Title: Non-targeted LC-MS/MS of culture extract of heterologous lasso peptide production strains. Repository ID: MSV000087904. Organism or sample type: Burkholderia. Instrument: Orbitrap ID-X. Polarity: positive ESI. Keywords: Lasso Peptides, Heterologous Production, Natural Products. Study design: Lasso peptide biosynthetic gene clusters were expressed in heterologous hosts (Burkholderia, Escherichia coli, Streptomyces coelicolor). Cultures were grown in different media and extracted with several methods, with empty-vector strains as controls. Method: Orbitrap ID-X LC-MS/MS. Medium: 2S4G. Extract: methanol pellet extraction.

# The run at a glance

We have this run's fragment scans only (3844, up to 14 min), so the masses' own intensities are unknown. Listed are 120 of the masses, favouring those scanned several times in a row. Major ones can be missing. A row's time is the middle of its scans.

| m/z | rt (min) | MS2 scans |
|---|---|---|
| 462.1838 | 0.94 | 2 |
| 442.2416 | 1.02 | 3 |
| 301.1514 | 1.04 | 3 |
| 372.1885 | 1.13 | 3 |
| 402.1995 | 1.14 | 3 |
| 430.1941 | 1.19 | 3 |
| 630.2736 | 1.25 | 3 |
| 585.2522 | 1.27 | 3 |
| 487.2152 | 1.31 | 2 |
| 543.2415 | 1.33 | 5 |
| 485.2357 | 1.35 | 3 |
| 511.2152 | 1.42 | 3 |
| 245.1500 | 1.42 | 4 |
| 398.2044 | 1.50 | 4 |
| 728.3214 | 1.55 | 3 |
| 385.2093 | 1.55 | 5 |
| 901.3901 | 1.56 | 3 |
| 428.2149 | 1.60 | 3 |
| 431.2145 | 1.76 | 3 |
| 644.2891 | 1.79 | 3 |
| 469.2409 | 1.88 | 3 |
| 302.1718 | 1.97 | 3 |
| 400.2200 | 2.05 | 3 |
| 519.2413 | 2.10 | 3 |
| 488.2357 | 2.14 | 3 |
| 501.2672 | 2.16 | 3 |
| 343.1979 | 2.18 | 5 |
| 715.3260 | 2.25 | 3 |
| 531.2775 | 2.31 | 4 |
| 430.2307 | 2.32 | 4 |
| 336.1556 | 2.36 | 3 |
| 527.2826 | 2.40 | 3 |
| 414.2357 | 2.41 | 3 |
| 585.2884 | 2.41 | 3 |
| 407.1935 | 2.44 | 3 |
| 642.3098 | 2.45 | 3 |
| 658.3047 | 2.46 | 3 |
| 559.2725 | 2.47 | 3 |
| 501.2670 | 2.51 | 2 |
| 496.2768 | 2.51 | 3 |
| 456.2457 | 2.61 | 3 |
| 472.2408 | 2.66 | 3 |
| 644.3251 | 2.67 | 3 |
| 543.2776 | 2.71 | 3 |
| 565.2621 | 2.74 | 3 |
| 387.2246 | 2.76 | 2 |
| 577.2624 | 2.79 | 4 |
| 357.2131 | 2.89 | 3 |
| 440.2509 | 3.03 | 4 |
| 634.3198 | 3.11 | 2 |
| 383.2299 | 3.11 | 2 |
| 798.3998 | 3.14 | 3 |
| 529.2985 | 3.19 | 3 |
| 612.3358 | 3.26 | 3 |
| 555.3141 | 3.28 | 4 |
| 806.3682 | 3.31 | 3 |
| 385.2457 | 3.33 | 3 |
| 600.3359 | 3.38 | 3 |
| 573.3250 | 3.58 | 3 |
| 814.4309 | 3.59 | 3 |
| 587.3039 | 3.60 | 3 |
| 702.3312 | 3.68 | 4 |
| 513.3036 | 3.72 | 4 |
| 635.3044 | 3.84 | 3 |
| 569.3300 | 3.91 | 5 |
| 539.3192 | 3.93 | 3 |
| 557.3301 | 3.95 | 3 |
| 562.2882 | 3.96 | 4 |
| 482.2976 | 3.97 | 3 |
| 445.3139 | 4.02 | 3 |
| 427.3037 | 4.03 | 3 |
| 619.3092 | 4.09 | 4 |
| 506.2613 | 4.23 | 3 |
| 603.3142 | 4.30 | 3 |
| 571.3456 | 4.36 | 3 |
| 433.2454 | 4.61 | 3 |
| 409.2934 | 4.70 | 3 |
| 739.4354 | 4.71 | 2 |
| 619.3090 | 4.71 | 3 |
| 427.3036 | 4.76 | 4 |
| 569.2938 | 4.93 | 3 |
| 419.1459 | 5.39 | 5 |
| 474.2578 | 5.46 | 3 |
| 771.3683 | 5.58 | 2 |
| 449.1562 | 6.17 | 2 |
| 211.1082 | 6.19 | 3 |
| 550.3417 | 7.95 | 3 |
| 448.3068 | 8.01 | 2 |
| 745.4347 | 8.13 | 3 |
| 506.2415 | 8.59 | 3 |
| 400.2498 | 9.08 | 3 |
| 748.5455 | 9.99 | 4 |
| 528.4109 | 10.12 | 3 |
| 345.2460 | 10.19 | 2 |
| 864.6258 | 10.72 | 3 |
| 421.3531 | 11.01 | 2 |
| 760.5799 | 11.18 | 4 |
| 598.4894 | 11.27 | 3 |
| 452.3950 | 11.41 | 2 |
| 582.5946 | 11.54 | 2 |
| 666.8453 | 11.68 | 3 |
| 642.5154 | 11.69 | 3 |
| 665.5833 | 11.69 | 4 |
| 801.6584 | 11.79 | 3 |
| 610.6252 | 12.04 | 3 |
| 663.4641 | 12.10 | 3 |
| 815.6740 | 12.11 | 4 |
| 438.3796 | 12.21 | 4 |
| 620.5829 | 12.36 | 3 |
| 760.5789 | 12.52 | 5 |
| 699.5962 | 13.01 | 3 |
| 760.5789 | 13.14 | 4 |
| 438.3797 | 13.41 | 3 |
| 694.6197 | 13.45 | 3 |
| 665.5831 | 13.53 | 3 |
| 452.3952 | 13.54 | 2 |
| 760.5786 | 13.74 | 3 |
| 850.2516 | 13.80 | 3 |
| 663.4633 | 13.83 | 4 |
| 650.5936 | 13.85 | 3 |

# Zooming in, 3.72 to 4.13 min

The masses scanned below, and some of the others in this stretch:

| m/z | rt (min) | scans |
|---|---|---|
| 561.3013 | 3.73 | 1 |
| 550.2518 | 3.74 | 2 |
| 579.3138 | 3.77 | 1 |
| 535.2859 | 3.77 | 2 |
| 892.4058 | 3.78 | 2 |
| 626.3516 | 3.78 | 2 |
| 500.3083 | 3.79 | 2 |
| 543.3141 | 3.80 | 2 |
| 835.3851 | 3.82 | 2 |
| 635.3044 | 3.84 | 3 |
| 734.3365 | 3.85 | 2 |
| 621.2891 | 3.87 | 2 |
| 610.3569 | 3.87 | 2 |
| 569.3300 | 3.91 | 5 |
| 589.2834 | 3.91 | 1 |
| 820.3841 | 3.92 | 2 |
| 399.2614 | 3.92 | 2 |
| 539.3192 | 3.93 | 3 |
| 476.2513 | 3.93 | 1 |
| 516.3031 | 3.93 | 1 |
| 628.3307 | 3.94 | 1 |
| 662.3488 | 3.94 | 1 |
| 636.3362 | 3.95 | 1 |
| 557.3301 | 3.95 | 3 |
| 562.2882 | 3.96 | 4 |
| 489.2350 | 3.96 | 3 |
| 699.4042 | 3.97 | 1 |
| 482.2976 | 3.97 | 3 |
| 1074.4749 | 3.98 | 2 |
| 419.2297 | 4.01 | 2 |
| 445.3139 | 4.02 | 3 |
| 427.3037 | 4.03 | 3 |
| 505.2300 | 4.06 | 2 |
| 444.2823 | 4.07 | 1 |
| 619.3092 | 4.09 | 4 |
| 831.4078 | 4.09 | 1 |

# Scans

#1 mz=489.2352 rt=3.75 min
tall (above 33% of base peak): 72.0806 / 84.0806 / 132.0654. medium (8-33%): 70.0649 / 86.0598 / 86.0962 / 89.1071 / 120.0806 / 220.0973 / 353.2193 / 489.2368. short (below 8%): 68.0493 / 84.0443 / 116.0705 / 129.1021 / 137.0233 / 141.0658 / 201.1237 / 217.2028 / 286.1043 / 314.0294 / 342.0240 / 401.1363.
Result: Tentatively Cepaciachelin, NCCCCNC(=O)C(CCCCNC(=O)c1cccc(O)c1O)NC(=O)c1cccc(O)c1O (C24H32N4O7, [M+H]+). Likely class: Benzene and substituted derivatives.
Possible structures for C24H32N4O7 [M+H]+ (probability): Cepaciachelin, NCCCCNC(=O)C(CCCCNC(=O)c1cccc(O)c1O)NC(=O)c1cccc(O)c1O (70%) | other (30%)
Assigned peaks: 70.0649 = C4H8N+ | 72.0806 = C4H10N+ | 84.0806 = C5H10N+ | 86.0598 = C4H8NO+ | 86.0962 = C5H12N+ | 89.1071 = C4H13N2+ | 120.0806 = C8H10N+ | 129.1021 = C6H13N2O+ | 132.0654 = C5H10NO3+ | 137.0233 = C7H5O3+ | 217.2028 = C10H25N4O+ | 220.0973 = C12H14NO3+ | 353.2193 = C17H29N4O4+ | 489.2368 = C24H33N4O7+ (precursor)

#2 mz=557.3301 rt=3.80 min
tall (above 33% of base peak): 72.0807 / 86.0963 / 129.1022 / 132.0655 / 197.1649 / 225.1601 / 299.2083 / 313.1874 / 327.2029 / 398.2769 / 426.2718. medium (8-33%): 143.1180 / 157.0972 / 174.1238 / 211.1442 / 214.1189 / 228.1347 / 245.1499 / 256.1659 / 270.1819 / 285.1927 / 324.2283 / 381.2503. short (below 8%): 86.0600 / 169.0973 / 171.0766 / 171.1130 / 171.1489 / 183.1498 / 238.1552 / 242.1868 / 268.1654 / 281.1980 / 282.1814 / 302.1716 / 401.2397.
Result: Likely formula C25H44N6O8 ([M+H]+, ion C25H45N6O8+).
Assigned peaks: 72.0807 = C4H10N+ | 86.0600 = C4H8NO+ | 86.0963 = C5H12N+ | 129.1022 = C6H13N2O+ | 132.0655 = C5H10NO3+ | 143.1180 = C7H15N2O+ | 157.0972 = C7H13N2O2+ | 171.1130 = C8H15N2O2+ | 174.1238 = C7H16N3O2+ | 183.1498 = C10H19N2O+ | 197.1649 = C11H21N2O+ | 211.1442 = C11H19N2O2+ | 214.1189 = C9H16N3O3+ | 225.1601 = C12H21N2O2+ | 228.1347 = C10H18N3O3+ | 238.1552 = C12H20N3O2+ | 242.1868 = C12H24N3O2+ | 245.1499 = C11H21N2O4+ | 256.1659 = C12H22N3O3+ | 268.1654 = C13H22N3O3+ | 270.1819 = C13H24N3O3+ | 282.1814 = C14H24N3O3+ | 285.1927 = C13H25N4O3+ | 299.2083 = C14H27N4O3+ | 302.1716 = C13H24N3O5+ | 313.1874 = C14H25N4O4+ | 324.2283 = C17H30N3O3+ | 327.2029 = C15H27N4O4+ | 381.2503 = C19H33N4O4+ | 398.2769 = C19H36N5O4+ | 426.2718 = C20H36N5O5+

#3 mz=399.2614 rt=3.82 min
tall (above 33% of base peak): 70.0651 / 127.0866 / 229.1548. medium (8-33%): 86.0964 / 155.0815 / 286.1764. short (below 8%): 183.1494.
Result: Tentatively CCC(C)C(NC(=O)C1CCCN1C(=O)C(NC(=O)C(C)N)C(C)C)C(=O)O or a related isomer (C19H34N4O5, [M+H]+).
Possible structures for C19H34N4O5 [M+H]+ (probability): CCC(C)C(NC(=O)C1CCCN1C(=O)C(NC(=O)C(C)N)C(C)C)C(=O)O (36%) | CC(C)CC(NC(=O)C1CCCN1C(=O)C(NC(=O)C(C)N)C(C)C)C(=O)O (in silico) (3%) | other (61%)
Assigned peaks: 70.0651 = C4H8N+ | 86.0964 = C5H12N+ | 127.0866 = C6H11N2O+ | 155.0815 = C7H11N2O2+ | 183.1494 = C10H19N2O+ | 229.1548 = C11H21N2O3+ | 286.1764 = C13H24N3O4+

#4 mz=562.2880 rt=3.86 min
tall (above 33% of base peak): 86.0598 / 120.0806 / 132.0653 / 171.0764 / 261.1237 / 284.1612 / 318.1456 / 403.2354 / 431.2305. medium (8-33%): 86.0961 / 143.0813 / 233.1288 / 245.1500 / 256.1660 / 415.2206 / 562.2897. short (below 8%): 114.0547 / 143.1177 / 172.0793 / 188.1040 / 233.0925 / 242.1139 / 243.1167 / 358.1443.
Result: Likely formula C27H39N5O8 ([M+H]+, ion C27H40N5O8+). Likely class: Carboxylic acids and derivatives.
Assigned peaks: 86.0598 = C4H8NO+ | 86.0961 = C5H12N+ | 120.0806 = C8H10N+ | 132.0653 = C5H10NO3+ | 143.0813 = C6H11N2O2+ | 143.1177 = C7H15N2O+ | 171.0764 = C7H11N2O3+ | 233.0925 = C12H13N2O3+ | 233.1288 = C13H17N2O2+ | 242.1139 = C10H16N3O4+ | 243.1167 = C19H15+ | 245.1500 = C11H21N2O4+ | 256.1660 = C12H22N3O3+ | 261.1237 = C14H17N2O3+ | 284.1612 = C13H22N3O4+ | 318.1456 = C16H20N3O4+ | 562.2897 = C27H40N5O8+ (precursor)

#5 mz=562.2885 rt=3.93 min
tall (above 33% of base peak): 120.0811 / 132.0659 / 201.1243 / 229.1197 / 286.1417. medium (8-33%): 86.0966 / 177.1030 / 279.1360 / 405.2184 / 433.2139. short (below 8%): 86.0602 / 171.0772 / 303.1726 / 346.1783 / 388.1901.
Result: Tentative composition C24H44N5O8S+. This scan alone may not settle the call.
Assigned peaks: 86.0602 = C4H8NO+ | 86.0966 = C5H12N+ | 120.0811 = C8H10N+ | 132.0659 = C5H10NO3+ | 171.0772 = C7H11N2O3+ | 177.1030 = C10H13N2O+ | 201.1243 = C9H17N2O3+

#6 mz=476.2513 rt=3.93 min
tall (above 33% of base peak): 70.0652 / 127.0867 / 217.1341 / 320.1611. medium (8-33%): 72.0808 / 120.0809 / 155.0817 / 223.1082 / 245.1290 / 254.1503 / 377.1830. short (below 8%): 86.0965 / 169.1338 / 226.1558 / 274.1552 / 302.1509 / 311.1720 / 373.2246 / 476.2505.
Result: Likely formula C23H33N5O6 ([M+H]+, ion C23H34N5O6+). Likely class: Polypeptides.
Possible structures for C23H33N5O6 [M+H]+ (probability): CC(C)C(NC(=O)CN)C(=O)N1CCCC1C(=O)NCC(=O)NC(Cc1ccccc1)C(=O)O (in silico) (18%) | other (82%)
Assigned peaks: 70.0652 = C4H8N+ | 72.0808 = C4H10N+ | 120.0809 = C8H10N+ | 127.0867 = C6H11N2O+ | 155.0817 = C7H11N2O2+ | 217.1341 = C13H17N2O+ | 223.1082 = C11H15N2O3+ | 245.1290 = C14H17N2O2+ | 254.1503 = C12H20N3O3+ | 302.1509 = C16H20N3O3+ | 320.1611 = C16H22N3O4+ | 377.1830 = C18H25N4O5+ | 476.2505 = C23H34N5O6+ (precursor)

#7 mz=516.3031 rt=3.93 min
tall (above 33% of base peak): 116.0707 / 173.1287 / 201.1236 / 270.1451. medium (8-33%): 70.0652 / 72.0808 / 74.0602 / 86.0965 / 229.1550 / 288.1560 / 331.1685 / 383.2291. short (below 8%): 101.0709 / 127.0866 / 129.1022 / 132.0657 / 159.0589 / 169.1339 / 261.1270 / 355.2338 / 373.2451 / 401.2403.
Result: Likely formula C23H41N5O8 ([M+H]+, ion C23H42N5O8+).
Possible structures for C23H41N5O8 [M+H]+ (probability): CC(C)CC(NC(=O)C(N)CO)C(=O)NC(CO)C(=O)NC(CC(C)C)C(=O)N1CCCC1C(=O)O (7%) | CCC(C)C(NC(=O)C(CO)NC(=O)C(NC(=O)C(N)C(C)O)C(C)C)C(=O)N1CCCC1C(=O)O (in silico) (4%) | CC(C)CC(NC(=O)C(CO)NC(=O)C(NC(=O)C(N)C(C)O)C(C)C)C(=O)N1CCCC1C(=O)O (in silico) (3%) | other (86%)
Assigned peaks: 70.0652 = C4H8N+ | 72.0808 = C4H10N+ | 74.0602 = C3H8NO+ | 86.0965 = C5H12N+ | 116.0707 = C5H10NO2+ | 173.1287 = C8H17N2O2+ | 201.1236 = C9H17N2O3+ | 229.1550 = C11H21N2O3+ | 270.1451 = C12H20N3O4+ | 288.1560 = C12H22N3O5+ | 373.2451 = C17H33N4O5+ | 383.2291 = C18H31N4O5+

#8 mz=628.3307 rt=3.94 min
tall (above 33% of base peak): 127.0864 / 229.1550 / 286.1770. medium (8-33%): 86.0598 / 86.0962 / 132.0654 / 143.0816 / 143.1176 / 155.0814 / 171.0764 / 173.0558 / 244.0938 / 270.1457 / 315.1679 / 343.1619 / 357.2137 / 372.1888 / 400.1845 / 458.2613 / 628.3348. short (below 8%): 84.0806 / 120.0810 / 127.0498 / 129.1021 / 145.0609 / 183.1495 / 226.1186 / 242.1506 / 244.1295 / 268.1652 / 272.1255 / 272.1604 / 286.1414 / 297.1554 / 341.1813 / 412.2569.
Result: By mass alone: 173.0558 C6H9N2O4+, 171.0764 C7H11N2O3+, 155.0814 C7H11N2O2+, 145.0609 C5H9N2O3+, 143.1176 C7H15N2O+, 143.0816 C6H11N2O2+, 132.0654 C5H10NO3+, 129.1021 C6H13N2O+, 127.0864 C6H11N2O+, 127.0498 C5H7N2O2+, 120.0810 C8H10N+, 86.0962 C5H12N+, 86.0598 C4H8NO+, 84.0806 C5H10N+. Often a marker: 86.0962 (leucine or isoleucine immonium); isomers are possible.

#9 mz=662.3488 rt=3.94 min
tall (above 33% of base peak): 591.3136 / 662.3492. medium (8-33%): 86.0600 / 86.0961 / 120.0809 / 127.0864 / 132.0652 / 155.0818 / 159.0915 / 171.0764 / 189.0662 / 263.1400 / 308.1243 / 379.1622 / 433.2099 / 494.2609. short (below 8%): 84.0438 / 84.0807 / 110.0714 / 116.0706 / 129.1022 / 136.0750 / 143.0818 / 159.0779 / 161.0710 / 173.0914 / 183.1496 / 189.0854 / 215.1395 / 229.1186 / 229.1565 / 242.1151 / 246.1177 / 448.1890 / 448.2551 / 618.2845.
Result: By mass alone: 173.0914 C7H13N2O3+, 171.0764 C7H11N2O3+, 159.0915 C10H11N2+, 155.0818 C7H11N2O2+, 143.0818 C6H11N2O2+, 132.0652 C5H10NO3+, 129.1022 C6H13N2O+, 127.0864 C6H11N2O+, 120.0809 C8H10N+, 116.0706 C5H10NO2+, 110.0714 C5H8N3+, 86.0961 C5H12N+, 86.0600 C4H8NO+, 84.0807 C5H10N+, 84.0438 C4H6NO+. Often a marker: 159.0915 (tryptophan immonium), 120.0809 (phenylalanine immonium), 86.0961 (leucine or isoleucine immonium); isomers are possible.

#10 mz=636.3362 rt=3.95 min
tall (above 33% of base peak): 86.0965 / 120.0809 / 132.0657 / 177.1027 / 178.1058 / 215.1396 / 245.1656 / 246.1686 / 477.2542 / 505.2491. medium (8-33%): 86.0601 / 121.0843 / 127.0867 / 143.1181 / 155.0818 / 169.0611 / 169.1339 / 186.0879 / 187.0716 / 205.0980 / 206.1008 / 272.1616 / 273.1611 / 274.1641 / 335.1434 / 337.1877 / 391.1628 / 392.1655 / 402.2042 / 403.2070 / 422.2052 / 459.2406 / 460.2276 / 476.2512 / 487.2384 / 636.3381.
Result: Likely formula C29H45N7O9 ([M+H]+, ion C29H46N7O9+). Likely class: Polypeptides. This scan alone may not settle the call.
Possible structures for C29H45N7O9 [M+H]+ (probability): CC(C)C(NC(=O)C1CCCN1C(=O)CNC(=O)C(NC(=O)C1CCCN1C(=O)CNC(=O)C1CCC(=O)N1)C(C)C)C(=O)O (in silico) (12%) | other (88%)
Assigned peaks: 86.0601 = C4H8NO+ | 86.0965 = C5H12N+ | 120.0809 = C8H10N+ | 127.0867 = C6H11N2O+ | 132.0657 = C5H10NO3+ | 143.1181 = C7H15N2O+ | 155.0818 = C7H11N2O2+ | 169.0611 = C7H9N2O3+ | 169.1339 = C9H17N2O+ | 177.1027 = C10H13N2O+ | 186.0879 = C7H12N3O3+ | 187.0716 = C7H11N2O4+ | 205.0980 = C11H13N2O2+ | 215.1396 = C10H19N2O3+ | 245.1656 = C15H21N2O+ | 274.1641 = C13H24NO5+ | 337.1877 = C16H25N4O4+ | 392.1655 = C15H26N3O9+ | 402.2042 = C23H30O6+• | 403.2070 = C18H31N2O8+ | 459.2406 = C27H31N4O3+ | 476.2512 = C23H34N5O6+ | 505.2491 = C19H35N7O9+• | 636.3381 = C29H46N7O9+ (precursor)

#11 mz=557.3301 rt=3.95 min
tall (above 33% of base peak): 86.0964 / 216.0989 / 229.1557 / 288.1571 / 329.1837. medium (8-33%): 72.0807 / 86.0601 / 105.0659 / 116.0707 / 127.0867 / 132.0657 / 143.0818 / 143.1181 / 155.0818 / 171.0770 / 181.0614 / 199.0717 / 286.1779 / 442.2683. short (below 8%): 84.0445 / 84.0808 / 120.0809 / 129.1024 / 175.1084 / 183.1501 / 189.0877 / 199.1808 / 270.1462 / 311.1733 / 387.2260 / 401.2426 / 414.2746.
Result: Likely formula C25H44N6O8 ([M+H]+, ion C25H45N6O8+).
Assigned peaks: 72.0807 = C4H10N+ | 84.0808 = C5H10N+ | 86.0601 = C4H8NO+ | 86.0964 = C5H12N+ | 105.0659 = C3H9N2O2+ | 116.0707 = C5H10NO2+ | 120.0809 = C8H10N+ | 127.0867 = C6H11N2O+ | 129.1024 = C6H13N2O+ | 132.0657 = C5H10NO3+ | 143.0818 = C6H11N2O2+ | 143.1181 = C7H15N2O+ | 155.0818 = C7H11N2O2+ | 171.0770 = C7H11N2O3+ | 175.1084 = C7H15N2O3+ | 181.0614 = C8H9N2O3+ | 199.0717 = C8H11N2O4+ | 229.1557 = C11H21N2O3+ | 329.1837 = C16H27NO6+• | 414.2746 = C24H36N3O3+

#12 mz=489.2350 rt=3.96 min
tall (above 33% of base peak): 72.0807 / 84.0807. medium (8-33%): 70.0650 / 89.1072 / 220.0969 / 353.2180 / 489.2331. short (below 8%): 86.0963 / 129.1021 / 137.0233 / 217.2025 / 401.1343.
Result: Likely Cepaciachelin, NCCCCNC(=O)C(CCCCNC(=O)c1cccc(O)c1O)NC(=O)c1cccc(O)c1O (C24H32N4O7, [M+H]+). Likely class: Benzene and substituted derivatives.
Possible structures for C24H32N4O7 [M+H]+ (probability): Cepaciachelin, NCCCCNC(=O)C(CCCCNC(=O)c1cccc(O)c1O)NC(=O)c1cccc(O)c1O (73%) | other (27%)
Assigned peaks: 70.0650 = C4H8N+ | 72.0807 = C4H10N+ (piece *CCCCN) | 84.0807 = C5H10N+ | 86.0963 = C5H12N+ | 89.1072 = C4H13N2+ (piece *NCCCCN) | 129.1021 = C6H13N2O+ | 137.0233 = C7H5O3+ (piece *C(=O)c1cccc(O)c1O) | 217.2025 = C10H25N4O+ | 220.0969 = C12H14NO3+ | 353.2180 = C17H29N4O4+ | 401.1343 = C20H21N2O7+ (piece *C(=O)C(CCCCNC(=O)c1cccc(O)c1O)NC(=O)c1cccc(O)c1O) | 489.2331 = C24H33N4O7+ (precursor)

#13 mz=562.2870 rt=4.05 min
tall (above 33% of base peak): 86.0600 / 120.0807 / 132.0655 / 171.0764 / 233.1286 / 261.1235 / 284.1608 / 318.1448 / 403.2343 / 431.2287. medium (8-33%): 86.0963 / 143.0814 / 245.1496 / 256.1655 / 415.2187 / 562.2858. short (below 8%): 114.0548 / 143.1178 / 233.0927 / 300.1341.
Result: Likely formula C27H39N5O8 ([M+H]+, ion C27H40N5O8+). Likely class: Carboxylic acids and derivatives.
Assigned peaks: 86.0600 = C4H8NO+ | 86.0963 = C5H12N+ | 114.0548 = C5H8NO2+ | 120.0807 = C8H10N+ | 132.0655 = C5H10NO3+ | 143.0814 = C6H11N2O2+ | 143.1178 = C7H15N2O+ | 171.0764 = C7H11N2O3+ | 233.0927 = C12H13N2O3+ | 233.1286 = C13H17N2O2+ | 245.1496 = C11H21N2O4+ | 256.1655 = C12H22N3O3+ | 261.1235 = C14H17N2O3+ | 284.1608 = C13H22N3O4+ | 300.1341 = C16H18N3O3+ | 318.1448 = C16H20N3O4+ | 415.2187 = C18H31N4O7+ | 431.2287 = C22H31N4O5+ | 562.2858 = C27H40N5O8+ (precursor)

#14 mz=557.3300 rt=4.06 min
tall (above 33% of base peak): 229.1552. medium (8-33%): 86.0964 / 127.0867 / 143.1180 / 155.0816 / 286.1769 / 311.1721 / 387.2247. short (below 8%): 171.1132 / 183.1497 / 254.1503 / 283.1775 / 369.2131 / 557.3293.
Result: Likely formula C25H44N6O8 ([M+H]+, ion C25H45N6O8+).
Assigned peaks: 86.0964 = C5H12N+ | 127.0867 = C6H11N2O+ | 143.1180 = C7H15N2O+ | 155.0816 = C7H11N2O2+ | 171.1132 = C8H15N2O2+ | 183.1497 = C10H19N2O+ | 229.1552 = C11H21N2O3+ | 286.1769 = C13H24N3O4+ | 311.1721 = C14H23N4O4+ | 387.2247 = C17H31N4O6+ | 557.3293 = C25H45N6O8+ (precursor)

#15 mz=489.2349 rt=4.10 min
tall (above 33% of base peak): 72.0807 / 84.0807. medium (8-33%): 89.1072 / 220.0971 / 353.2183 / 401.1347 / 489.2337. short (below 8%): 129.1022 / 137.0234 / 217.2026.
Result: Likely Cepaciachelin, NCCCCNC(=O)C(CCCCNC(=O)c1cccc(O)c1O)NC(=O)c1cccc(O)c1O (C24H32N4O7, [M+H]+). Likely class: Benzene and substituted derivatives.
Possible structures for C24H32N4O7 [M+H]+ (probability): Cepaciachelin, NCCCCNC(=O)C(CCCCNC(=O)c1cccc(O)c1O)NC(=O)c1cccc(O)c1O (73%) | other (27%)
Assigned peaks: 72.0807 = C4H10N+ (piece *CCCCN) | 84.0807 = C5H10N+ | 89.1072 = C4H13N2+ (piece *NCCCCN) | 129.1022 = C6H13N2O+ | 137.0234 = C7H5O3+ (piece *C(=O)c1cccc(O)c1O) | 217.2026 = C10H25N4O+ | 220.0971 = C12H14NO3+ | 353.2183 = C17H29N4O4+ | 401.1347 = C20H21N2O7+ (piece *C(=O)C(CCCCNC(=O)c1cccc(O)c1O)NC(=O)c1cccc(O)c1O) | 489.2337 = C24H33N4O7+ (precursor)

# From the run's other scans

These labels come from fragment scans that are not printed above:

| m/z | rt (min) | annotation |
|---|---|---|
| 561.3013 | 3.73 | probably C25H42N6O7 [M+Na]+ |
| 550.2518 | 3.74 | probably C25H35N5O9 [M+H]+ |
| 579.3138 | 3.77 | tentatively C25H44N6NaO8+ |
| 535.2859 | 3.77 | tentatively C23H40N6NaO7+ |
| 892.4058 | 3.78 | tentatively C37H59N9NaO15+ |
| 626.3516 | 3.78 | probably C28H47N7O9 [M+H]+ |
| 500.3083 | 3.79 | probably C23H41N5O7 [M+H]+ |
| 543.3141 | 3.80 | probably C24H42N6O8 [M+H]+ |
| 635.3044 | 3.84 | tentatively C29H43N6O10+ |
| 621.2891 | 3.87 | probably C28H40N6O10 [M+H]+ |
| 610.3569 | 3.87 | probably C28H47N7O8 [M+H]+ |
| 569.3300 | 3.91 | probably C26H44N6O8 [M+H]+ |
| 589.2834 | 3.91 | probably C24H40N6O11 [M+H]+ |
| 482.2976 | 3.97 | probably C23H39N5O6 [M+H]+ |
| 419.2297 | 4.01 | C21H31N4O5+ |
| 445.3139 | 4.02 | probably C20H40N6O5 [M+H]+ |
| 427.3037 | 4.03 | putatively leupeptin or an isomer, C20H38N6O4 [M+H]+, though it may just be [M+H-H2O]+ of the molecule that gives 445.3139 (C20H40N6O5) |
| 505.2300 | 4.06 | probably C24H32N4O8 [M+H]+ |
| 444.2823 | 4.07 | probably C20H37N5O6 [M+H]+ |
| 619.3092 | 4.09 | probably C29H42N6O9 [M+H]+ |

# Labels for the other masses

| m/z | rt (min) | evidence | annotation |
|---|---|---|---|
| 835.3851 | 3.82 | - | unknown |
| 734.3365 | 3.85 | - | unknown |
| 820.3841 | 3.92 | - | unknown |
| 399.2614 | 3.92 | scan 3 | tentatively CCC(C)C(NC(=O)C1CCCN1C(=O)C(NC(=O)C(C)N)C(C)C)C(=O)O or an isomer, C19H34N4O5 [M+H]+ |
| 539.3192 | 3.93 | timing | probably [M+H-H2O]+ of the molecule that gives 557.3301 (C25H44N6O8) |
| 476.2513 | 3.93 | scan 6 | probably C23H33N5O6 [M+H]+ |
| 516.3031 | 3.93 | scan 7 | probably C23H41N5O8 [M+H]+ |
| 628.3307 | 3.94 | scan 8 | unknown |
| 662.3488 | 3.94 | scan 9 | unknown |
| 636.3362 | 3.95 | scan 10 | probably C29H45N7O9 [M+H]+ |
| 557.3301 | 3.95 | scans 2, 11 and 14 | probably C25H44N6O8 [M+H]+ |
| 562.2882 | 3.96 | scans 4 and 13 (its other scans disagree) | probably C27H39N5O8 [M+H]+ |
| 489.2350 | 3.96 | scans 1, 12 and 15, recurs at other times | likely Cepaciachelin, C24H32N4O7 [M+H]+ (perhaps background, or a peak's tail) |
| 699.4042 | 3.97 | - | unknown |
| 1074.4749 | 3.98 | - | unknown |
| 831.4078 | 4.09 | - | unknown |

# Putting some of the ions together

- At 3.95 min, 2 masses probably come from one molecule, C25H44N6O8: 557.3301 [M+H]+ and 539.3192 [M+H-H2O]+.